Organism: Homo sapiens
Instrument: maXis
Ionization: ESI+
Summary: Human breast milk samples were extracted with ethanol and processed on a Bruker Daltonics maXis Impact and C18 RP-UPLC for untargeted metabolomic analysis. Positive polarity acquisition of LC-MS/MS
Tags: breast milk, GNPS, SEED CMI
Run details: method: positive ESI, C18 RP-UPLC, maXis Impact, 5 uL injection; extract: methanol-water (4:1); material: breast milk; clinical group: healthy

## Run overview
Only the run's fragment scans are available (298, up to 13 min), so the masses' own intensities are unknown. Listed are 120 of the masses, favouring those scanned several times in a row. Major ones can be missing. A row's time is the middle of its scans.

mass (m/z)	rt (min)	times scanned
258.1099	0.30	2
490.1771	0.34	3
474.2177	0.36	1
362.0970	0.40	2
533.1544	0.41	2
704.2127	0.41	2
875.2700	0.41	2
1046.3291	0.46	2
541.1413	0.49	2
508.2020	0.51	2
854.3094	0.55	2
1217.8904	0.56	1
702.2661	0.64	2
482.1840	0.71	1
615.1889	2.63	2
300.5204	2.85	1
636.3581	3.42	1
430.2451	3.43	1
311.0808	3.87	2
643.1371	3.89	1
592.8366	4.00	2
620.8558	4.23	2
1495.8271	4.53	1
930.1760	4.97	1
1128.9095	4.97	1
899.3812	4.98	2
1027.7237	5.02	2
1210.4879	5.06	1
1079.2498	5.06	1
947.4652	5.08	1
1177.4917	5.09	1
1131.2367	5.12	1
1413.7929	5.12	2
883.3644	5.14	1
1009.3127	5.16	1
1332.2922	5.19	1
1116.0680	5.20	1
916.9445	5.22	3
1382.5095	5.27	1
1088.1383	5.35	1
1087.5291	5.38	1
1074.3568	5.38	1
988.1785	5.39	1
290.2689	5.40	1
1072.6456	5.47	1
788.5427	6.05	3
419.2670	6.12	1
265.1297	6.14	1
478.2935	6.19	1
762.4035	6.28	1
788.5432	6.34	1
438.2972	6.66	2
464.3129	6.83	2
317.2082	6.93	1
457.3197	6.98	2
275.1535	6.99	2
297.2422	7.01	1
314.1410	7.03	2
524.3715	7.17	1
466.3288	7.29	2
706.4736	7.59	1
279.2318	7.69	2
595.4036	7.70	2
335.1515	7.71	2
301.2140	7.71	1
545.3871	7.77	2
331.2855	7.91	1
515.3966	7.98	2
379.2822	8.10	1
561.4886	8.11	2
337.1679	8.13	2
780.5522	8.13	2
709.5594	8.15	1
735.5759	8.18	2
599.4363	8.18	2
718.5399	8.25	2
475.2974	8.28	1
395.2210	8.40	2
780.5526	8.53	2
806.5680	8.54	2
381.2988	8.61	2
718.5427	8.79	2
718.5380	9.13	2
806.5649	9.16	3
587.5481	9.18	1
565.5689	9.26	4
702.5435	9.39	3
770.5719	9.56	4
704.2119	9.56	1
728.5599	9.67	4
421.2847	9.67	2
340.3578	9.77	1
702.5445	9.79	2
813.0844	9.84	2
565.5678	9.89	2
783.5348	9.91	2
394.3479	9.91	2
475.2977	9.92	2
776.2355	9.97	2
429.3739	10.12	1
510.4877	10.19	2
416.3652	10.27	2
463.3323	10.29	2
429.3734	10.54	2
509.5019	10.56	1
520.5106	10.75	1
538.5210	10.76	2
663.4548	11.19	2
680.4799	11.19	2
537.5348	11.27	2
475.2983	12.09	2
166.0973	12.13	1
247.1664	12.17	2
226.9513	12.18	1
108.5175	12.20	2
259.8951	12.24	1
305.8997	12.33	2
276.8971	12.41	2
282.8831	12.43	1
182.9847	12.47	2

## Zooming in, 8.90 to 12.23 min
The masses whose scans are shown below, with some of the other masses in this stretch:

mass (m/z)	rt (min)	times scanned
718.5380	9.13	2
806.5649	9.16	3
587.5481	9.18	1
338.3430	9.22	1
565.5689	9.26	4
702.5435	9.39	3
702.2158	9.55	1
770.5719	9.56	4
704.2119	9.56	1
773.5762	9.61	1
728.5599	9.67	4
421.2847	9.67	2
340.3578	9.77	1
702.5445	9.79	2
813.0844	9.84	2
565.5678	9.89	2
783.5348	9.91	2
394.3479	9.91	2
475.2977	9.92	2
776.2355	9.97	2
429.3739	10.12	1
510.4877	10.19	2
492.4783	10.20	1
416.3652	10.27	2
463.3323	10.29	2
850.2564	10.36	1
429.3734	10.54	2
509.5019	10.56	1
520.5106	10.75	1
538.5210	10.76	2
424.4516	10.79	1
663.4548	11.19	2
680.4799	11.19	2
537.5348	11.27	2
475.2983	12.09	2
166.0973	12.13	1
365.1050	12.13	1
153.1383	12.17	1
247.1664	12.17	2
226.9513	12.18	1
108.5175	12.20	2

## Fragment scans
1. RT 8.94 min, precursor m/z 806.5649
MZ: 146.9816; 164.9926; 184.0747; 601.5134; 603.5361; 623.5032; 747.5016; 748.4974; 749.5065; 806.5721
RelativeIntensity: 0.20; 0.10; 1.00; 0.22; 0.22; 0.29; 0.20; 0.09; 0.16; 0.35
Ion formula probably C44H82NNaO8P+.

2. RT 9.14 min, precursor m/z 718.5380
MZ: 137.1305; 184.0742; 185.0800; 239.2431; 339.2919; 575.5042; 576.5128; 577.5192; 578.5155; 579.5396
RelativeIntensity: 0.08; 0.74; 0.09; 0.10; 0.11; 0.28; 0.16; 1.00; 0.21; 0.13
Composition C39H77NO8P+; not identified further.
Assigned peaks:
- 578.5155 C36H68NO4+ loss of C3H9O4P
- 577.5192 C37H69O4+ loss of C2H8NO4P
- 576.5128 C33H71NO4P+ loss of C6H6O4
- 575.5042 C37H67O4+
- 339.2919 C24H37N+•
- 184.0742 C5H15NO4P+

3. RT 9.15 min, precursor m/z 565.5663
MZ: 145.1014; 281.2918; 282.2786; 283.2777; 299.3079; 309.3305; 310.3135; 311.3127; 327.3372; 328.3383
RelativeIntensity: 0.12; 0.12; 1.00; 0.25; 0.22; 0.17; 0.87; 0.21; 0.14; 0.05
Composition C36H73N2O2+; not identified further. A better scan would help confirm this.

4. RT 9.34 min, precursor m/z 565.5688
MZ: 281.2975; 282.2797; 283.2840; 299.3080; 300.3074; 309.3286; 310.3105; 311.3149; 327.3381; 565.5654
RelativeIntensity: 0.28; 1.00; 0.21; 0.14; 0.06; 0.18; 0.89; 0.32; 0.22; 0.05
[M+H]+ of C36H72N2O2; a weak lead is N-[2-(hexadecanoylamino)ethyl]octadecanamide, CCCCCCCCCCCCCCCCCC(=O)NCCNC(=O)CCCCCCCCCCCCCCC or something close to it. A better scan would help confirm this.
Assigned peaks:
- 565.5654 precursor
- 327.3381 C20H43N2O+
- 310.3105 C20H40NO+
- 282.2797 C18H36NO+

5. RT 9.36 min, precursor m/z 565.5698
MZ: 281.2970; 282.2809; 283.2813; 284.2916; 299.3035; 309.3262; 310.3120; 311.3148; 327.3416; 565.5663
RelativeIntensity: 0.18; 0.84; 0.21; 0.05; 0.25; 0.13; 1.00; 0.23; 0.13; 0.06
[M+H]+ of C36H72N2O2; a weak lead is N-[2-(hexadecanoylamino)ethyl]octadecanamide, CCCCCCCCCCCCCCCCCC(=O)NCCNC(=O)CCCCCCCCCCCCCCC or something close to it. A better scan would help confirm this.
Assigned peaks:
- 565.5663 precursor
- 310.3120 C20H40NO+
- 309.3262 C20H41N2+
- 282.2809 C18H36NO+

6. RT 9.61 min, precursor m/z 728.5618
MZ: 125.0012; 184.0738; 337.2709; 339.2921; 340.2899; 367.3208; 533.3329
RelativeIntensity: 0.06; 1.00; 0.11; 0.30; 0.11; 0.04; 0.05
Composition C41H79NO7P+; not identified further. Likely class: Glycerophospholipids.
Assigned peaks:
- 367.3208 C23H43O3+
- 339.2921 C24H37N+•
- 184.0738 C5H15NO4P+

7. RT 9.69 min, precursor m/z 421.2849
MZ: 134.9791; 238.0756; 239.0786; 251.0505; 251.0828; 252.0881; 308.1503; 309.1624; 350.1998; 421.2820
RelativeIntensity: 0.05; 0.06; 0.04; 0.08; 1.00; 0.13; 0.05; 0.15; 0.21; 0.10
Ion C27H37N2O2+, likely [M+H]+ of C27H36N2O2; structure open. A better scan would help confirm this.
Assigned peaks:
- 421.2820 precursor
- 350.1998 C22H26N2O2+•
- 251.0828 C15H11N2O2+ loss of C12H26
Candidates for C27H36N2O2 [M+H]+, with the chance of each:
- 1-(2-ethylhexylamino)-4-(pentylamino)anthracene-9,10-dione, CCCCCNc1ccc(NCC(CC)CCCC)c2c1C(=O)c1ccccc1C2=O, p=29%
- CCCCC(CC)CNc1ccc(NCCC(C)C)c2c1C(=O)c1ccccc1C2=O, p=15%
- none of these, p=56%

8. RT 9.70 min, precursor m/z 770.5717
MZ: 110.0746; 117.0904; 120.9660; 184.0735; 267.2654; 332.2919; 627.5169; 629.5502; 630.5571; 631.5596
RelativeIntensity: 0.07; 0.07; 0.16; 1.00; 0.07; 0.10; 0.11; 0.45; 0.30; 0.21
Ion formula probably C43H81NO8P+. Likely class: Glycerophospholipids.
Assigned peaks:
- 630.5571 C37H77NO4P+ loss of C6H4O4
- 629.5502 C41H73O4+ loss of C2H8NO4P
- 184.0735 C5H15NO4P+
- 117.0904 C6H13O2+

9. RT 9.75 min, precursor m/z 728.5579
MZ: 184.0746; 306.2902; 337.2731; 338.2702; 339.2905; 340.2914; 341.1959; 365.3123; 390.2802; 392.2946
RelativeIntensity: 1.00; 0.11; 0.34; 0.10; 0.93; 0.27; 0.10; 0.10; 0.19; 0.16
Composition C41H79NO7P+; not identified further. Likely class: Glycerophospholipids. A better scan would help confirm this.
Assigned peaks:
- 390.2802 C27H36NO+
- 339.2905 C21H39O3+
- 338.2702 C20H36NO3+
- 337.2731 C21H37O3+

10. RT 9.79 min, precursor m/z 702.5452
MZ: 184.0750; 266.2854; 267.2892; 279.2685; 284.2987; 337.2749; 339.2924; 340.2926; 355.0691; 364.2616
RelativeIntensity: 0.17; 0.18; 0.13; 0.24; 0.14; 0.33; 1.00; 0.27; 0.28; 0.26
Composition C39H77NO7P+; not identified further. Likely class: Glycerophospholipids.
Assigned peaks:
- 364.2616 C18H39NO4P+
- 339.2924 C24H37N+•
- 337.2749 C21H37O3+
- 279.2685 C19H35O+
- 266.2854 C18H36N+
- 184.0750 C12H10NO+

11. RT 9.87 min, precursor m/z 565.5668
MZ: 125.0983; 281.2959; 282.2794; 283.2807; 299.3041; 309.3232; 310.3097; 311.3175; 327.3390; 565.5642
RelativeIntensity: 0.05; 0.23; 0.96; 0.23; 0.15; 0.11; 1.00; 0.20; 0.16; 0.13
[M+H]+ of C36H72N2O2; probably N-[2-(hexadecanoylamino)ethyl]octadecanamide, CCCCCCCCCCCCCCCCCC(=O)NCCNC(=O)CCCCCCCCCCCCCCC or a near isomer.
Assigned peaks:
- 565.5642 precursor
- 327.3390 C20H43N2O+
- 310.3097 C20H40NO+
- 282.2794 C18H36NO+
- 281.2959 C18H37N2+

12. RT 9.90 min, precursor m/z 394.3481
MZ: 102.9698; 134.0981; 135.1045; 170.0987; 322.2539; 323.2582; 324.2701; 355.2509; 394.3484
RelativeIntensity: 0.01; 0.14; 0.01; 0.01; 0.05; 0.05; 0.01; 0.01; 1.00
Ion formula probably C28H44N+. A better scan would help confirm this.

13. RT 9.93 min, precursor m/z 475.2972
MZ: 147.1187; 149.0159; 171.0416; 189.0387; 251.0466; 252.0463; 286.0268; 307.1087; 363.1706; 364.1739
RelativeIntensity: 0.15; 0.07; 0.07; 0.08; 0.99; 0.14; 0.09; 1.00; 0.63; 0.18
Ion C28H44O4P+, likely [M+H]+ of C28H43O4P; structure open. Likely class: Organic phosphoric acids and derivatives.
Assigned peaks:
- 363.1706 C20H28O4P+ loss of C8H16
- 307.1087 C16H20O4P+ loss of C12H24
- 251.0466 C12H12O4P+

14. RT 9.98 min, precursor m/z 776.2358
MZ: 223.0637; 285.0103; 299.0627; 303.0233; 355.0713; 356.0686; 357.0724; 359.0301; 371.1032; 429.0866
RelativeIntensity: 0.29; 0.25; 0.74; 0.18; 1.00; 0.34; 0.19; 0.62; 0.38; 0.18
Reads as siloxane background ion.

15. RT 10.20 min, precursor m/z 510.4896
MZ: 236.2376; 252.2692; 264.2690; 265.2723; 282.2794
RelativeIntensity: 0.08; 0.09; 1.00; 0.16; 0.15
[M+H]+ of Cer 18:1;O2/14:0, C32H63NO3 (rule-based lipid annotation).
Assigned peaks:
- 282.2794 C18H36NO+
- 264.2690 C18H34N+
- 252.2692 C17H34N+
- 236.2376 C16H30N+

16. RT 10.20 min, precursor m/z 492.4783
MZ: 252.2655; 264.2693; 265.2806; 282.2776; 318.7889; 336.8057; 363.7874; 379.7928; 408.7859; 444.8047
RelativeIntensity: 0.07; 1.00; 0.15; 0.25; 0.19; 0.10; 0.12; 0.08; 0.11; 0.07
[M+H-H2O]+ of Cer 18:1;O2/14:0, C32H63NO3 (rule-based lipid annotation).
Assigned peaks:
- 264.2693 C18H34N+

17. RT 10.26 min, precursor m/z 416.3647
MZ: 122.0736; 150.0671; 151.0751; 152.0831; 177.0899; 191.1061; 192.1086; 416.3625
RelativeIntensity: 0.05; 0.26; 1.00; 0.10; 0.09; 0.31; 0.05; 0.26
Candidate ion formulas, none certain: C24H51NO2P+ 0.12.

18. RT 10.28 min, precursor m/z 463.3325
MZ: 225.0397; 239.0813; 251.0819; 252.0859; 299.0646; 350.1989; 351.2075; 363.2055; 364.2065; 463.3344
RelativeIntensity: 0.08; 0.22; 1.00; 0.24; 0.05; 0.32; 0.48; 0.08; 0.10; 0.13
[M+H]+ of C30H42N2O2; a weak lead is 1,4-bis(octylamino)anthracene-9,10-dione, CCCCCCCCNc1ccc(NCCCCCCCC)c2c1C(=O)c1ccccc1C2=O or something close to it. Likely class: Anthracenes.
Assigned peaks:
- 463.3344 precursor
- 363.2055 C23H27N2O2+ loss of C7H16
- 351.2075 C22H27N2O2+ loss of C8H16
- 350.1989 C22H26N2O2+•
- 251.0819 C15H11N2O2+
- 239.0813 C14H11N2O2+
Candidates for C30H42N2O2 [M+H]+, with the chance of each:
- 1,4-bis(octylamino)anthracene-9,10-dione, CCCCCCCCNc1ccc(NCCCCCCCC)c2c1C(=O)c1ccccc1C2=O, p=26%
- 1,4-bis(2-ethylhexylamino)anthracene-9,10-dione, CCCCC(CC)CNc1ccc(NCC(CC)CCCC)c2c1C(=O)c1ccccc1C2=O, p=26%
- none of these, p=48%

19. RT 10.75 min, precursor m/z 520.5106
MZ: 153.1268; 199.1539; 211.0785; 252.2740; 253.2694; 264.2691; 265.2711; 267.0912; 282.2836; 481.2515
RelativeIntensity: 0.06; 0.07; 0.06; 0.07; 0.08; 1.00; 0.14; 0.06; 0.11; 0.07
The fragments point to ceramide: Cer 18:1;O2/16:0, C34H67NO3, [M+H-H2O]+.
Assigned peaks:
- 264.2691 C18H34N+
- 153.1268 C10H17O+

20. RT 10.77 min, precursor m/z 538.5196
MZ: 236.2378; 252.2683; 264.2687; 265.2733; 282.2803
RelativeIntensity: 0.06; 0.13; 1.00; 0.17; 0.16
Appears at about the same time as scan 19, and together they fit one molecule, C34H67NO3, as [M+H-H2O]+ there and [M+H]+ here. Lipid: Cer 18:1;O2/16:0 (C34H67NO3, [M+H]+).
Assigned peaks:
- 282.2803 C18H36NO+
- 264.2687 C18H34N+
- 252.2683 C17H34N+
- 236.2378 C16H30N+

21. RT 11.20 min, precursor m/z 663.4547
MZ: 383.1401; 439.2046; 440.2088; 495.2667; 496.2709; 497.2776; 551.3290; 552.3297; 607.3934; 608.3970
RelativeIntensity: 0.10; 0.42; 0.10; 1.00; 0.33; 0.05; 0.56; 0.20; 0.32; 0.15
[M+H]+ of Tris(2,4-di-tert-butylphenyl)phosphate (C42H63O4P); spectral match. CC(C)(C)c1ccc(OP(=O)(Oc2ccc(C(C)(C)C)cc2C(C)(C)C)Oc2ccc(C(C)(C)C)cc2C(C)(C)C)c(C(C)(C)C)c1. Belongs to Organic acids and derivatives / Organic phosphoric acids and derivatives.
Assigned peaks:
- 607.3934 C38H56O4P+ loss of C4H8
- 551.3290 C34H48O4P+ loss of C8H16
- 495.2667 C30H40O4P+ loss of C12H24
- 439.2046 C26H32O4P+
- 383.1401 C22H24O4P+

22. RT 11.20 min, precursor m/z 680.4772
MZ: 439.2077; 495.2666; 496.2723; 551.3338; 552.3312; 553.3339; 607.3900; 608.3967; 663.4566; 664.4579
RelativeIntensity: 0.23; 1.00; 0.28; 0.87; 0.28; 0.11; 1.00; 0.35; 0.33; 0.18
Appears at about the same time as scan 21, and together they fit one molecule, C42H63O4P, as [M+H]+ there and [M+NH4]+ here. Likely Tris(2,4-di-tert-butylphenyl)phosphate, CC(C)(C)c1ccc(OP(=O)(Oc2ccc(C(C)(C)C)cc2C(C)(C)C)Oc2ccc(C(C)(C)C)cc2C(C)(C)C)c(C(C)(C)C)c1 (C42H63O4P, [M+NH4]+).
Assigned peaks:
- 663.4566 C42H64O4P+ loss of NH3
- 608.3967 C38H57O4P+•
- 607.3900 C38H56O4P+ loss of C4H11N
- 495.2666 C30H40O4P+ loss of C12H27N
Candidates for C42H63O4P [M+NH4]+, with the chance of each:
- Tris(2,4-di-tert-butylphenyl)phosphate, CC(C)(C)c1ccc(OP(=O)(Oc2ccc(C(C)(C)C)cc2C(C)(C)C)Oc2ccc(C(C)(C)C)cc2C(C)(C)C)c(C(C)(C)C)c1, p=80%
- none of these, p=20%

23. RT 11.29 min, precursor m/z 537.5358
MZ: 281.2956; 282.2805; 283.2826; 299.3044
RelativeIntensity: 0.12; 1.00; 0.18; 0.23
[M+H]+ of C34H68N2O2; a weak lead is N-[2-(hexadecanoylamino)ethyl]hexadecanamide, CCCCCCCCCCCCCCCC(=O)NCCNC(=O)CCCCCCCCCCCCCCC or something close to it.
Assigned peaks:
- 282.2805 C18H36NO+
- 281.2956 C18H37N2+

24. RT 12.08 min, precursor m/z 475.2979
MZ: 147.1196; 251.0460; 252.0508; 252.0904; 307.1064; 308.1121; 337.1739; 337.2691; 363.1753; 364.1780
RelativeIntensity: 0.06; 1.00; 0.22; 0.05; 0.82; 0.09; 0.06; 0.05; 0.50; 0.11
Composition C28H44O4P+; not identified further. A better scan would help confirm this.

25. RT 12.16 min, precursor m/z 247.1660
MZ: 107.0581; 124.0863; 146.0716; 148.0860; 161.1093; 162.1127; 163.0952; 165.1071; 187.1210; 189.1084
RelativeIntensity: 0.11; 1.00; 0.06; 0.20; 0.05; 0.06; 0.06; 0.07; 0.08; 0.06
Ion formula probably C11H23N2O4+. Some main peaks are unassigned, so the spectrum may be mixed.

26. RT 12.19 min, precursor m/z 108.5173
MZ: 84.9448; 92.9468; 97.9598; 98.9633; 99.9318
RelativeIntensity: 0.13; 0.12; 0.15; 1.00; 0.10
Reads as inorganic or metal-containing ion.

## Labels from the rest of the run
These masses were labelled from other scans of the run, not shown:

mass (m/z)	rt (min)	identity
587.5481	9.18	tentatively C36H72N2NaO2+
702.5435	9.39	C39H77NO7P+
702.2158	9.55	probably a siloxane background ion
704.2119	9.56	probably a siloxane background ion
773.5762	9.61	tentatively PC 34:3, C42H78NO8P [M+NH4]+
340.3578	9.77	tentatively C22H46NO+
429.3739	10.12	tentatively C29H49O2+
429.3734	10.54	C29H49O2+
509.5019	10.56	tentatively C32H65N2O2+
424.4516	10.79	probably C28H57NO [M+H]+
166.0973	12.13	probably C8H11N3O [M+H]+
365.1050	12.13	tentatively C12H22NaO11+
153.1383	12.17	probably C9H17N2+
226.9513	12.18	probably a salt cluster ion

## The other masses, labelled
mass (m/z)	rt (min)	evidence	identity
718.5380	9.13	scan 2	C39H77NO8P+
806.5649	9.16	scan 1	tentatively C44H82NNaO8P+
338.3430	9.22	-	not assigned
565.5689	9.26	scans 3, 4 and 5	tentatively N-[2-(hexadecanoylamino)ethyl]octadecanamide or an isomer, C36H72N2O2 [M+H]+, usually a lab contaminant
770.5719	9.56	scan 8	tentatively C43H81NO8P+
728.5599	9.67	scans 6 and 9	C41H79NO7P+
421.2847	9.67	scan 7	probably C27H36N2O2 [M+H]+
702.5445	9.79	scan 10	C39H77NO7P+
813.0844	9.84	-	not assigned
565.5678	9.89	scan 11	likely N-[2-(hexadecanoylamino)ethyl]octadecanamide or an isomer, C36H72N2O2 [M+H]+, usually a lab contaminant
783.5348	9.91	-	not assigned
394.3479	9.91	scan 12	tentatively C28H44N+
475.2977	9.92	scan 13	probably C28H43O4P [M+H]+
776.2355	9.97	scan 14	probably a siloxane background ion
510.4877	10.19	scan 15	Cer 18:1;O2/14:0, C32H63NO3 [M+H]+
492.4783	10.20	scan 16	Cer 18:1;O2/14:0, C32H63NO3 [M+H-H2O]+
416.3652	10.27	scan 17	not assigned
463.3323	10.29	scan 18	tentatively 1,4-bis(octylamino)anthracene-9,10-dione or an isomer, C30H42N2O2 [M+H]+, usually a lab contaminant
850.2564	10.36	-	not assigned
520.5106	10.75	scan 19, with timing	probably [M+H-H2O]+ of the molecule that gives 538.5210 (Cer 18:1;O2/16:0)
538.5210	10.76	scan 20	Cer 18:1;O2/16:0, C34H67NO3 [M+H]+
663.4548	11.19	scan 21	putatively Tris(2,4-di-tert-butylphenyl)phosphate, C42H63O4P [M+H]+, usually a lab contaminant
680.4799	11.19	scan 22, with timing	probably [M+NH4]+ of the molecule that gives 663.4548 (putatively Tris(2,4-di-tert-butylphenyl)phosphate), usually a lab contaminant
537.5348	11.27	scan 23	tentatively N-[2-(hexadecanoylamino)ethyl]hexadecanamide or an isomer, C34H68N2O2 [M+H]+, usually a lab contaminant
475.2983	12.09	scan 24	probably C28H44O4P+
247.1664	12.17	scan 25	tentatively C11H23N2O4+ (the spectrum may be mixed)
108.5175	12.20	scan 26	probably an inorganic or metal-containing ion

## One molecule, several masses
- At 10.76 min, 2 masses probably come from one molecule, Cer 18:1;O2/16:0 (C34H67NO3): 538.5210 [M+H]+ and 520.5106 [M+H-H2O]+.
- At 11.19 min, 2 masses probably come from one molecule, putatively Tris(2,4-di-tert-butylphenyl)phosphate (C42H63O4P), usually a lab contaminant: 663.4548 [M+H]+ and 680.4799 [M+NH4]+.